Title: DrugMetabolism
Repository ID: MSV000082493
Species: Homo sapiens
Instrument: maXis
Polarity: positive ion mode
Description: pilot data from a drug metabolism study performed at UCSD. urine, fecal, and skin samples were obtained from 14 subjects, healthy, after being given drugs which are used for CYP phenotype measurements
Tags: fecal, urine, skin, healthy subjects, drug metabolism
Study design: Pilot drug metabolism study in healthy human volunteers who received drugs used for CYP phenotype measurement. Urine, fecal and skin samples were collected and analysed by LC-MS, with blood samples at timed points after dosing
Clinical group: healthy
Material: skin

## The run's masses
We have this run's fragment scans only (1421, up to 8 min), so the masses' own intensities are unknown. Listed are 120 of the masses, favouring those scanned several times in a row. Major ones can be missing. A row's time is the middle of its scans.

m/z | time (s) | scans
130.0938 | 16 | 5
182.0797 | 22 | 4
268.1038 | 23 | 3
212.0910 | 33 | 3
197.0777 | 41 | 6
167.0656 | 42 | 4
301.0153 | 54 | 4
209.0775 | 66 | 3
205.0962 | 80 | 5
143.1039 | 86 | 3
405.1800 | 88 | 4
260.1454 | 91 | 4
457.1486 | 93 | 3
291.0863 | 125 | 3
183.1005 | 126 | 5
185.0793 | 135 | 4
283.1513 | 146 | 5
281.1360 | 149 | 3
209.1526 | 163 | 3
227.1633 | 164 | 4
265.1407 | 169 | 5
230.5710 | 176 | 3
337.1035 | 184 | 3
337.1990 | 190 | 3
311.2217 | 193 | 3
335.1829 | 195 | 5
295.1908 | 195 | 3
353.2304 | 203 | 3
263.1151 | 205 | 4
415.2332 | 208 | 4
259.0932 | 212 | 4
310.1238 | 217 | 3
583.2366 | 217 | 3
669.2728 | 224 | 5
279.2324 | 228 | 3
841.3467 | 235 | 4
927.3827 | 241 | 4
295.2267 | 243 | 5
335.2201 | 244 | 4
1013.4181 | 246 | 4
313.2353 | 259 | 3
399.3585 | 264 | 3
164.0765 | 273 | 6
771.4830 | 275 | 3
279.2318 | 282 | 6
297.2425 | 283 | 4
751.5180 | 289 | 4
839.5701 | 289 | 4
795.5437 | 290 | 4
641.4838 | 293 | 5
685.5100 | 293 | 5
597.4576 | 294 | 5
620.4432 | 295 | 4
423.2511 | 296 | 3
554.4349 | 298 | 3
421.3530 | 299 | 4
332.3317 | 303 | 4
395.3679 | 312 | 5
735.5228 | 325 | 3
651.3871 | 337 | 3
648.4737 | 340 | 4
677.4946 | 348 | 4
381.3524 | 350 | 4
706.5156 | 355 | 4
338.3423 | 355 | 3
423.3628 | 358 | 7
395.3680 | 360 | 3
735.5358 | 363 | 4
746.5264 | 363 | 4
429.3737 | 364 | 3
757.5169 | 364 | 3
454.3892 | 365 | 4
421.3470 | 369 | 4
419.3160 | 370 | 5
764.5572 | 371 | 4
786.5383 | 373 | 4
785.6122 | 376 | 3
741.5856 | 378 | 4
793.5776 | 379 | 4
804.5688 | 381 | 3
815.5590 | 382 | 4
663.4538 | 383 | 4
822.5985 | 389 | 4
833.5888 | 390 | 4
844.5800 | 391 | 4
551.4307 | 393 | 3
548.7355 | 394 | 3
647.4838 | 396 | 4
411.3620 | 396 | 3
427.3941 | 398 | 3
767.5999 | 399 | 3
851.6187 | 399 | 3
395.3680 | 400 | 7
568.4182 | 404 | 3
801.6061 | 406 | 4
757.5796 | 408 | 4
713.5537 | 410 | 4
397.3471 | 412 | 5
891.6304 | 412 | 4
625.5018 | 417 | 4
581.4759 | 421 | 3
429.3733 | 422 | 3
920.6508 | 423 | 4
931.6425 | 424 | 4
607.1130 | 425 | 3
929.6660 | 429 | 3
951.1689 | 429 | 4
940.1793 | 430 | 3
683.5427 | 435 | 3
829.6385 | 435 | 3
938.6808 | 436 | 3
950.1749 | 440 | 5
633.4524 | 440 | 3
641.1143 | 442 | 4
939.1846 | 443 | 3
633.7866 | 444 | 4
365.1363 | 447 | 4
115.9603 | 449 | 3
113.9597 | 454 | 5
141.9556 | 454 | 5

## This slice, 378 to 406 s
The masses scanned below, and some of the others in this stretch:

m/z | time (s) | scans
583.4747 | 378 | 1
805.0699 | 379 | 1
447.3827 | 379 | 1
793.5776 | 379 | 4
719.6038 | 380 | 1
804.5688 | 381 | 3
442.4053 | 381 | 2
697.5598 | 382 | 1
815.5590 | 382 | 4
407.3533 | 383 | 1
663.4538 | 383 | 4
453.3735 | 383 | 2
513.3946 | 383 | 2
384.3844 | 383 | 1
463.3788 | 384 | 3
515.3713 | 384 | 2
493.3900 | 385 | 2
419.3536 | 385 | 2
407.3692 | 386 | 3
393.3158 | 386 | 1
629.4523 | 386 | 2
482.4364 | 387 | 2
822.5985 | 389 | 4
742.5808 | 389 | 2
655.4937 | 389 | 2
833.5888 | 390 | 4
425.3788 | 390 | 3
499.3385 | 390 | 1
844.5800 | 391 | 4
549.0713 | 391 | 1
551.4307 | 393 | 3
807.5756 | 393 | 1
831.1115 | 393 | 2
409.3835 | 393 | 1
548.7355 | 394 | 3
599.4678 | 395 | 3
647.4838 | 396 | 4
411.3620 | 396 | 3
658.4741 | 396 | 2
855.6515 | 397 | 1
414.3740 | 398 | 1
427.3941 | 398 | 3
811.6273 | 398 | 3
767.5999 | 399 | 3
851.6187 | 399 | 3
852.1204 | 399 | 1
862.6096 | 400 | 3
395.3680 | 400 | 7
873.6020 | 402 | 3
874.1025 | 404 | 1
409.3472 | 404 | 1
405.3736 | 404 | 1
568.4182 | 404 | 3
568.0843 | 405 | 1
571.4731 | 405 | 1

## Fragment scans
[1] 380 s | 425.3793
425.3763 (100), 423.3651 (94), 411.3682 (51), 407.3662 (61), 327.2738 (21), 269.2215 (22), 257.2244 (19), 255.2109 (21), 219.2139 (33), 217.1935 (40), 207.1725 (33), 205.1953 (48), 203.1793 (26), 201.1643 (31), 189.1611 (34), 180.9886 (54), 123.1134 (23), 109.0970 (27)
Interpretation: The ion is C30H49O+.

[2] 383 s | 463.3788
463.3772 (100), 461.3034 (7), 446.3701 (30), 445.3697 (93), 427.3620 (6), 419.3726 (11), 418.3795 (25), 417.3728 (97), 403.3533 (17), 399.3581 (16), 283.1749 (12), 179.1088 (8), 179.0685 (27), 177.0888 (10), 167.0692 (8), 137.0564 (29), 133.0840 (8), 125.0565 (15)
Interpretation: The ion is C29H51O4+.
Fragment ions: 463.3772 precursor; 445.3697 C29H49O3+ (loss of H2O); 417.3728 C28H49O2+ (loss of CH2O2); 403.3533 C27H47O2+ (loss of C2H4O2); 399.3581 C28H47O+ (loss of CH2O2 + H2O); 179.0685 C10H11O3+; 177.0888 C11H13O2+; 167.0692 C9H11O3+

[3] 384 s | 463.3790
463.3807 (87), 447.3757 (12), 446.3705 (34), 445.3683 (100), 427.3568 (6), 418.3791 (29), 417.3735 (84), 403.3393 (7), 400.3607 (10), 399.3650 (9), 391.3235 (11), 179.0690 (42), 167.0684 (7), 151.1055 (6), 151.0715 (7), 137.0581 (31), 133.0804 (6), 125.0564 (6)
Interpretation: Best ion formula, uncertain: C29H51O4+.
Fragment ions: 463.3807 precursor; 445.3683 C29H49O3+ (loss of H2O); 427.3568 C29H47O2+ (loss of 2 H2O); 417.3735 C28H49O2+ (loss of CH2O2); 179.0690 C10H11O3+; 167.0684 C9H11O3+; 137.0581 C8H9O2+
Candidates for C29H50O4 [M+H]+, with the chance of each: Alpha-Tocospiro A, CC(=O)C1(O)C(C)=C(C)C(=O)C12CCC(C)(CCCC(C)CCCC(C)CCCC(C)C)O2 (0.14); CC1=C(C)C2(OO)OC(C)(CCCC(C)CCCC(C)CCCC(C)C)CCC2=C(C)C1=O (0.04); CC(=O)C12OC(C)(CCCC(C)CCCC(C)CCCC(C)C)CCC1(O)C(=O)C(C)=C2C (0.04); something else (0.78)

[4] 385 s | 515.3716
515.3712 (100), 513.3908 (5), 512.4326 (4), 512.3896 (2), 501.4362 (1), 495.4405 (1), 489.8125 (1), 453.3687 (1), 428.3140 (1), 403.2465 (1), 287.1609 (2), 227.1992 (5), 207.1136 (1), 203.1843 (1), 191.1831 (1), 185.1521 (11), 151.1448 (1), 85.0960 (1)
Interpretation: Likely formula C30H52O5 ([M+Na]+, ion C30H52NaO5+). Another ion of the same compound would help confirm this.
Fragment ions: 515.3712 precursor; 453.3687 C29H50NaO2+ (loss of CH2O3); 403.2465 C22H36NaO5+; 287.1609 C16H24NaO3+; 227.1992 C14H27O2+; 185.1521 C11H21O2+

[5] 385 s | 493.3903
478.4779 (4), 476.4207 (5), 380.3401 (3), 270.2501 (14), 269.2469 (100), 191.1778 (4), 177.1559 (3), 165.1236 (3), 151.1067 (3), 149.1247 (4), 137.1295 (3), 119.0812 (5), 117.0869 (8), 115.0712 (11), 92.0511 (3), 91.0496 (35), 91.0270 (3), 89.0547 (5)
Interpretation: Comes out with scan 4, and together they fit one molecule, C30H52O5, as [M+Na]+ there and [M+H]+ here. The ion is then C30H53O5+.
Fragment ions: 269.2469 C17H33O2+
Candidates for C30H52O5 [M+H]+, with the chance of each: 2-[2-(2-phenylmethoxypropoxy)propoxy]propyl tetradecanoate, CCCCCCCCCCCCCC(=O)OCC(C)OCC(C)OCC(C)OCc1ccccc1 (0.48); something else (0.52)

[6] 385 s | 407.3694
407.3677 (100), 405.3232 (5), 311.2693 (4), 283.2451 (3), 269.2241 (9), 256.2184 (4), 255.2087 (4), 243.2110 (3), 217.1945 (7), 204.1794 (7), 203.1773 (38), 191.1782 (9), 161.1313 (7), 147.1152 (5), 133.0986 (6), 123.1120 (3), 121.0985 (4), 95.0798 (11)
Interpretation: The ion is C30H47+.
Fragment ions: 407.3677 precursor; 311.2693 C23H35+ (loss of C7H12); 269.2241 C20H29+; 255.2087 C19H27+; 243.2110 C18H27+; 217.1945 C16H25+; 203.1773 C15H23+; 191.1782 C14H23+; 161.1313 C12H17+; 147.1152 C11H15+

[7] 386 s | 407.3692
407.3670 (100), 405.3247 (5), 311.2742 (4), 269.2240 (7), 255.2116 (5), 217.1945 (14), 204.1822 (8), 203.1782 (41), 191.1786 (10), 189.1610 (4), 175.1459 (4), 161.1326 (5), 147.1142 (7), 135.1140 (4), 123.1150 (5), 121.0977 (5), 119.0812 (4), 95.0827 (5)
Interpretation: The ion is C30H47+.
Fragment ions: 407.3670 precursor; 311.2742 C23H35+ (loss of C7H12); 269.2240 C20H29+; 255.2116 C19H27+; 217.1945 C16H25+; 203.1782 C15H23+; 191.1786 C14H23+; 189.1610 C14H21+; 175.1459 C13H19+; 161.1326 C12H17+; 123.1150 C9H15+

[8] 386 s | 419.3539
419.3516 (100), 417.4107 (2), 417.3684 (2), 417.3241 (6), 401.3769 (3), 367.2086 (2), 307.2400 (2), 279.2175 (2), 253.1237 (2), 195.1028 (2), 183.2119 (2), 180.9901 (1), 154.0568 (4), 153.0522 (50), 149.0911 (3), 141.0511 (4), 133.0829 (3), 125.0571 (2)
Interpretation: Best ion formula, uncertain: C27H47O3+. A better scan would help confirm this.

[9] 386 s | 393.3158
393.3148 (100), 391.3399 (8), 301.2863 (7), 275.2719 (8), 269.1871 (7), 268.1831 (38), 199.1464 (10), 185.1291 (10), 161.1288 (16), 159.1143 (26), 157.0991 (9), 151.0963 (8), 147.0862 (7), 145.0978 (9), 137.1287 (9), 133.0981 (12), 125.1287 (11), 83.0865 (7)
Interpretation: Best ion formula, uncertain: C28H41O+. This spectrum alone may not be enough to confirm it.

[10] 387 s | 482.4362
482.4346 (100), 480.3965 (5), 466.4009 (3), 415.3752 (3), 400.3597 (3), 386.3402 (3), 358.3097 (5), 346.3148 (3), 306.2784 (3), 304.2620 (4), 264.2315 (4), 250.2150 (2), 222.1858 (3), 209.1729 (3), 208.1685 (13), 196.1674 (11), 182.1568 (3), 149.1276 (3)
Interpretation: No annotation.

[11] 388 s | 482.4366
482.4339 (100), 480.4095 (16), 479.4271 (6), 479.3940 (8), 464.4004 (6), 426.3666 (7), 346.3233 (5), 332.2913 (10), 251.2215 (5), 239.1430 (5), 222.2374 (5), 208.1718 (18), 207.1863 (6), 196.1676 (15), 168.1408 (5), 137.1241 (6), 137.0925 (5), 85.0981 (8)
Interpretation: Unassigned.

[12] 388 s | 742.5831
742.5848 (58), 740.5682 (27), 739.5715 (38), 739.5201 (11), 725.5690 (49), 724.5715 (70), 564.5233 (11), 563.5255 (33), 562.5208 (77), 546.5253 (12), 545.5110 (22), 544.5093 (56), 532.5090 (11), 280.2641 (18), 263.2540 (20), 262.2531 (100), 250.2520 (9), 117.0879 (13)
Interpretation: Likely formula C42H79NO9 ([M+H]+, ion C42H80NO9+). Likely class: Sphingolipids.
Fragment ions: 742.5848 precursor; 724.5715 C42H78NO8+ (loss of H2O); 562.5208 C36H68NO3+; 546.5253 C36H68NO2+; 544.5093 C36H66NO2+; 532.5090 C35H66NO2+; 280.2641 C18H34NO+; 262.2531 C18H32N+; 250.2520 C17H32N+

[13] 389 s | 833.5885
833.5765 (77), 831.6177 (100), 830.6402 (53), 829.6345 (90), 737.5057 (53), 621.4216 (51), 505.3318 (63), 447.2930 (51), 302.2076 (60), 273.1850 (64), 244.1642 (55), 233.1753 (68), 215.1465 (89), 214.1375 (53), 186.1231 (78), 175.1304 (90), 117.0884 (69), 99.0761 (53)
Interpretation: Best ion formula, uncertain: C48H83NO8P+. The selected precursor is its M+1 isotope peak.

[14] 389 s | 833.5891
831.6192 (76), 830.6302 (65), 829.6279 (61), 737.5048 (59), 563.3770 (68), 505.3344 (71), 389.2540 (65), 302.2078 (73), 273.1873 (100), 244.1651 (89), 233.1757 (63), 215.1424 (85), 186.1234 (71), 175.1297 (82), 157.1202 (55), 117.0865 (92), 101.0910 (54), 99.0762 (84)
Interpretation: Best ion formula, uncertain: C48H83NO8P+. The selected precursor is its M+1 isotope peak.

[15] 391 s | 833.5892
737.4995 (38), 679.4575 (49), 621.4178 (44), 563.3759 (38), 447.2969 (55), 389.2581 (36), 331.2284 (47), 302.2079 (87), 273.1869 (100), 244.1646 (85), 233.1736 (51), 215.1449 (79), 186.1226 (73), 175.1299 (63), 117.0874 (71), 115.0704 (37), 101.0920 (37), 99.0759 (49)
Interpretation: A weak lead: PC 40:7, C48H82NO8P, [M+H]+. The selected precursor is its M+1 isotope peak.

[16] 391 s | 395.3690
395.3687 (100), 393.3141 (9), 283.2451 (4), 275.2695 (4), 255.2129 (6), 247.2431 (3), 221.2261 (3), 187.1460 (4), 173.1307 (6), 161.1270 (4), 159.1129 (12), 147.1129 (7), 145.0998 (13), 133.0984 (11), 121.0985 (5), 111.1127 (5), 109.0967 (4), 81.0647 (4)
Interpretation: Best ion formula, uncertain: C29H47+. A better scan would help confirm this.

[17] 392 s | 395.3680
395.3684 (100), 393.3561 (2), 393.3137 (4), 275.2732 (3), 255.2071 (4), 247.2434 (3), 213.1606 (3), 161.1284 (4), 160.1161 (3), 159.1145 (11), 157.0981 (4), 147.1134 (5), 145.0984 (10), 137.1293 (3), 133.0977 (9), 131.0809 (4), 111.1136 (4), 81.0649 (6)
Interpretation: Best ion formula, uncertain: C29H47+. A better scan would help confirm this.

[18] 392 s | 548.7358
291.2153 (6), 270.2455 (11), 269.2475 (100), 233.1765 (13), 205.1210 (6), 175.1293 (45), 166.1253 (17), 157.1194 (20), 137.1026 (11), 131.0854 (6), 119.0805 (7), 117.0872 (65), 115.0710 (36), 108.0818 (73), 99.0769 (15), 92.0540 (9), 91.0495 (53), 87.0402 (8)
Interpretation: By mass alone: 131.0854 C10H11+, 108.0818 C7H10N+.

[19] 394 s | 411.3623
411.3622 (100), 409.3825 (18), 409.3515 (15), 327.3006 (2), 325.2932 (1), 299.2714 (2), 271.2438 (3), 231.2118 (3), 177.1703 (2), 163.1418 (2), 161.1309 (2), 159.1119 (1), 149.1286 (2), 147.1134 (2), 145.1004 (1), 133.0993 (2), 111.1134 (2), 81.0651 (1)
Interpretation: Best ion formula, uncertain: C29H47O+. May be an in-source fragment.

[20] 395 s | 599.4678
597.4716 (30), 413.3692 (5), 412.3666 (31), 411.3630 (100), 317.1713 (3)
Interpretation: Likely formula C38H62O5 ([M+H]+, ion C38H63O5+).
Fragment ions: 411.3630 C29H47O+
Candidates for C38H62O5 [M+H]+, with the chance of each: CCC(CCC(C)C1CCC2C3C(=O)C=C4CC(OC(=O)CCCCCCCC(=O)O)CCC4(C)C3CCC12C)C(C)C (in silico) (0.18); something else (0.82)

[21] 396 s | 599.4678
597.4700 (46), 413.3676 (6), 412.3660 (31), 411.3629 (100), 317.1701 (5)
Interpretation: Likely formula C38H62O5 ([M+H]+, ion C38H63O5+).
Fragment ions: 411.3629 C29H47O+; 317.1701 C19H25O4+
Candidates for C38H62O5 [M+H]+, with the chance of each: CCC(CCC(C)C1CCC2C3C(=O)C=C4CC(OC(=O)CCCCCCCC(=O)O)CCC4(C)C3CCC12C)C(C)C (in silico) (0.15); something else (0.85)

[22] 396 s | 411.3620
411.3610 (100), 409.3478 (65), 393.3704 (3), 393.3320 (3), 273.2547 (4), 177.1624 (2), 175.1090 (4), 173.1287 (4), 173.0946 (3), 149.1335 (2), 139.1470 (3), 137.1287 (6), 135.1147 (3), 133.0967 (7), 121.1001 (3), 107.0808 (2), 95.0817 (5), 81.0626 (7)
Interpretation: Best ion formula, uncertain: C29H47O+. A better scan would help confirm this.

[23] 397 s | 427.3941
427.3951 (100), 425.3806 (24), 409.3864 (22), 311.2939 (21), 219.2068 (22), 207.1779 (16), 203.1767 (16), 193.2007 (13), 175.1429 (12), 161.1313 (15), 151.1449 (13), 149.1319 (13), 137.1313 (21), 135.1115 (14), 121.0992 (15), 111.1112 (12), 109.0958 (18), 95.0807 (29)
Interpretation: The ion is C30H51O+.

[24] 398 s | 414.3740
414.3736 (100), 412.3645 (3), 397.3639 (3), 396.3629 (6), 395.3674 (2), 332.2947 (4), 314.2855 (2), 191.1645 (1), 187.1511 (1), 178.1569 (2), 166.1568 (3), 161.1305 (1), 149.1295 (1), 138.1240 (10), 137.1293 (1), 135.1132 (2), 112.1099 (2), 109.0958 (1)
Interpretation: Best ion formula, uncertain: C28H48NO+.

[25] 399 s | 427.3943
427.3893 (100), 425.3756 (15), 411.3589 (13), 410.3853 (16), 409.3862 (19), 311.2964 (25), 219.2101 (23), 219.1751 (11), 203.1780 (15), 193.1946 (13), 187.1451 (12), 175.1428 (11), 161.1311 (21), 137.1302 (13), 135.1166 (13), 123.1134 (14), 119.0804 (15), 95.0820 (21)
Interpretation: The ion is C30H51O+.

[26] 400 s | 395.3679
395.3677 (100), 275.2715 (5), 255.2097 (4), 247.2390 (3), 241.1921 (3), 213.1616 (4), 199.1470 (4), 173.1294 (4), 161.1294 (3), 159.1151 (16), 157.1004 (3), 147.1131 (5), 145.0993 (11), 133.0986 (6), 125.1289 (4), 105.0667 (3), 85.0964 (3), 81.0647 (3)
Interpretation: Best ion formula, uncertain: C29H47+.
Fragment ions: 395.3677 precursor; 275.2715 C20H35+; 255.2097 C19H27+; 247.2390 C18H31+; 241.1921 C18H25+; 213.1616 C16H21+; 199.1470 C15H19+; 159.1151 C12H15+; 157.1004 C12H13+; 145.0993 C11H13+

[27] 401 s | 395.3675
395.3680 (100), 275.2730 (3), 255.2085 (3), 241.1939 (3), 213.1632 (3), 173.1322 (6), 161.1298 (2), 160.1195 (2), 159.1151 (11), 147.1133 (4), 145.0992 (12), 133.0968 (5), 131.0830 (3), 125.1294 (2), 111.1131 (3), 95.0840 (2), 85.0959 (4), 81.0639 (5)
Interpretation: Best ion formula, uncertain: C29H47+. A better scan would help confirm this.
Fragment ions: 395.3680 precursor; 275.2730 C20H35+; 255.2085 C19H27+; 241.1939 C18H25+; 213.1632 C16H21+; 173.1322 C13H17+; 159.1151 C12H15+; 145.0992 C11H13+; 95.0840 C7H11+
Candidates for C29H50O2 [M+H-2H2O]+, with the chance of each: Ikshusterol, CCC(CCC(C)C1CCC2C3C(O)C=C4CC(O)CCC4(C)C3CCC12C)C(C)C (0.17); something else (0.83)

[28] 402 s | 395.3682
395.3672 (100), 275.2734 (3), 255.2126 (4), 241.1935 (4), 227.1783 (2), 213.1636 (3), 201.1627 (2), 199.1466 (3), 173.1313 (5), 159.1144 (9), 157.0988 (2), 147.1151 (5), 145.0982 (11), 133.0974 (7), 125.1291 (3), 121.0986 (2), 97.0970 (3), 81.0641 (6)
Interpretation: Best ion formula, uncertain: C29H47+. A better scan would help confirm this.

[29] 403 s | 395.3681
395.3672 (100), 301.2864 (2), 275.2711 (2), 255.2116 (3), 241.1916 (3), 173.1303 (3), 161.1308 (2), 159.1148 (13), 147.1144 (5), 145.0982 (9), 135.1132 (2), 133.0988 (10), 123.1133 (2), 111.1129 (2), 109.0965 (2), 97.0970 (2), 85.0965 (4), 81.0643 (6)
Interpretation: Best ion formula, uncertain: C29H47+. A better scan would help confirm this.

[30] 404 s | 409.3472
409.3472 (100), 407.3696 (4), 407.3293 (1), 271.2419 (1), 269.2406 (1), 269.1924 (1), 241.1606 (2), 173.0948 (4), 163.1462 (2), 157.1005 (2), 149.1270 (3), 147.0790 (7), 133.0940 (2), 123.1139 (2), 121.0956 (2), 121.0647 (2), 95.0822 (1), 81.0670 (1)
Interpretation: Unassigned.

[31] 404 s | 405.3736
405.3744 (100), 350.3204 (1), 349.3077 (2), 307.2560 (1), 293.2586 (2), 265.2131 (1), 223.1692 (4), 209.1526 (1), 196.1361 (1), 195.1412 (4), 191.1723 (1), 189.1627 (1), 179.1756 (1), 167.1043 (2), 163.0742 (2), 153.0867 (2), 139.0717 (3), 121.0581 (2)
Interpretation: Neutral losses: C4H8 to 349.3077.

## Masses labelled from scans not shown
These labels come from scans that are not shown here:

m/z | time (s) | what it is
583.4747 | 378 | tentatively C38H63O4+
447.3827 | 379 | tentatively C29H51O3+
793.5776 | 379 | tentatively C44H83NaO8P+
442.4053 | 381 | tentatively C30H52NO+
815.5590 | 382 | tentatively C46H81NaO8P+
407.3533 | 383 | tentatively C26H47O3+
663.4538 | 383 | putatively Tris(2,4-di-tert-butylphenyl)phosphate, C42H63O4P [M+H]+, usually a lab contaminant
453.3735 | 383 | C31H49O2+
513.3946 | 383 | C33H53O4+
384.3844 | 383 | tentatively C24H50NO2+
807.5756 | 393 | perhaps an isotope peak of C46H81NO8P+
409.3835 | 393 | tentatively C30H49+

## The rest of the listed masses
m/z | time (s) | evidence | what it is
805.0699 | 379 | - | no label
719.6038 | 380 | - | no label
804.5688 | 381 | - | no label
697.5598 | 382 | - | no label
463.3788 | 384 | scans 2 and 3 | C29H51O4+
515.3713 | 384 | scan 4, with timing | probably [M+Na]+ of the molecule that gives 493.3900 (C30H52O5)
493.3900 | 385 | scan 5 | probably C30H52O5 [M+H]+
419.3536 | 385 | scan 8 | tentatively C27H47O3+
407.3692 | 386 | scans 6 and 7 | C30H47+
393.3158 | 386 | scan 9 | tentatively C28H41O+
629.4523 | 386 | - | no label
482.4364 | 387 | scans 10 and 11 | no label
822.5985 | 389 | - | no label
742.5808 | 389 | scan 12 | probably C42H79NO9 [M+H]+
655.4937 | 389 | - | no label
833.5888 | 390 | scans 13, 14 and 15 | perhaps an isotope peak of C48H83NO8P+
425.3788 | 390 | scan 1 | probably C30H49O+
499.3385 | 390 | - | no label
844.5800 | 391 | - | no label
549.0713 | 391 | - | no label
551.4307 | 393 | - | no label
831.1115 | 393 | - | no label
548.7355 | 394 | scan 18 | no label
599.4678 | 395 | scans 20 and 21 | probably C38H62O5 [M+H]+
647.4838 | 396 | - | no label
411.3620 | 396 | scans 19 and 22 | tentatively C29H47O+
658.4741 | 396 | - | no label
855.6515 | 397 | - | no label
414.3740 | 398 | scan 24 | tentatively C28H48NO+
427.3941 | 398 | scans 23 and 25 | probably C30H51O+
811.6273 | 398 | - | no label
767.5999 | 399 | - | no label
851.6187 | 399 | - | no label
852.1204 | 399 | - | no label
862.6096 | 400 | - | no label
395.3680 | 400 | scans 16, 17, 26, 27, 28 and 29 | tentatively C29H47+
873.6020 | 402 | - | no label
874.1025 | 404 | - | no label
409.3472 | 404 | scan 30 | no label
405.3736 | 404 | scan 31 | no label
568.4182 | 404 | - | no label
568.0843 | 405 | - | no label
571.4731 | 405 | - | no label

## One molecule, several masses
- At 385 s, 2 masses probably come from one molecule, C30H52O5: 493.3900 [M+H]+ and 515.3713 [M+Na]+.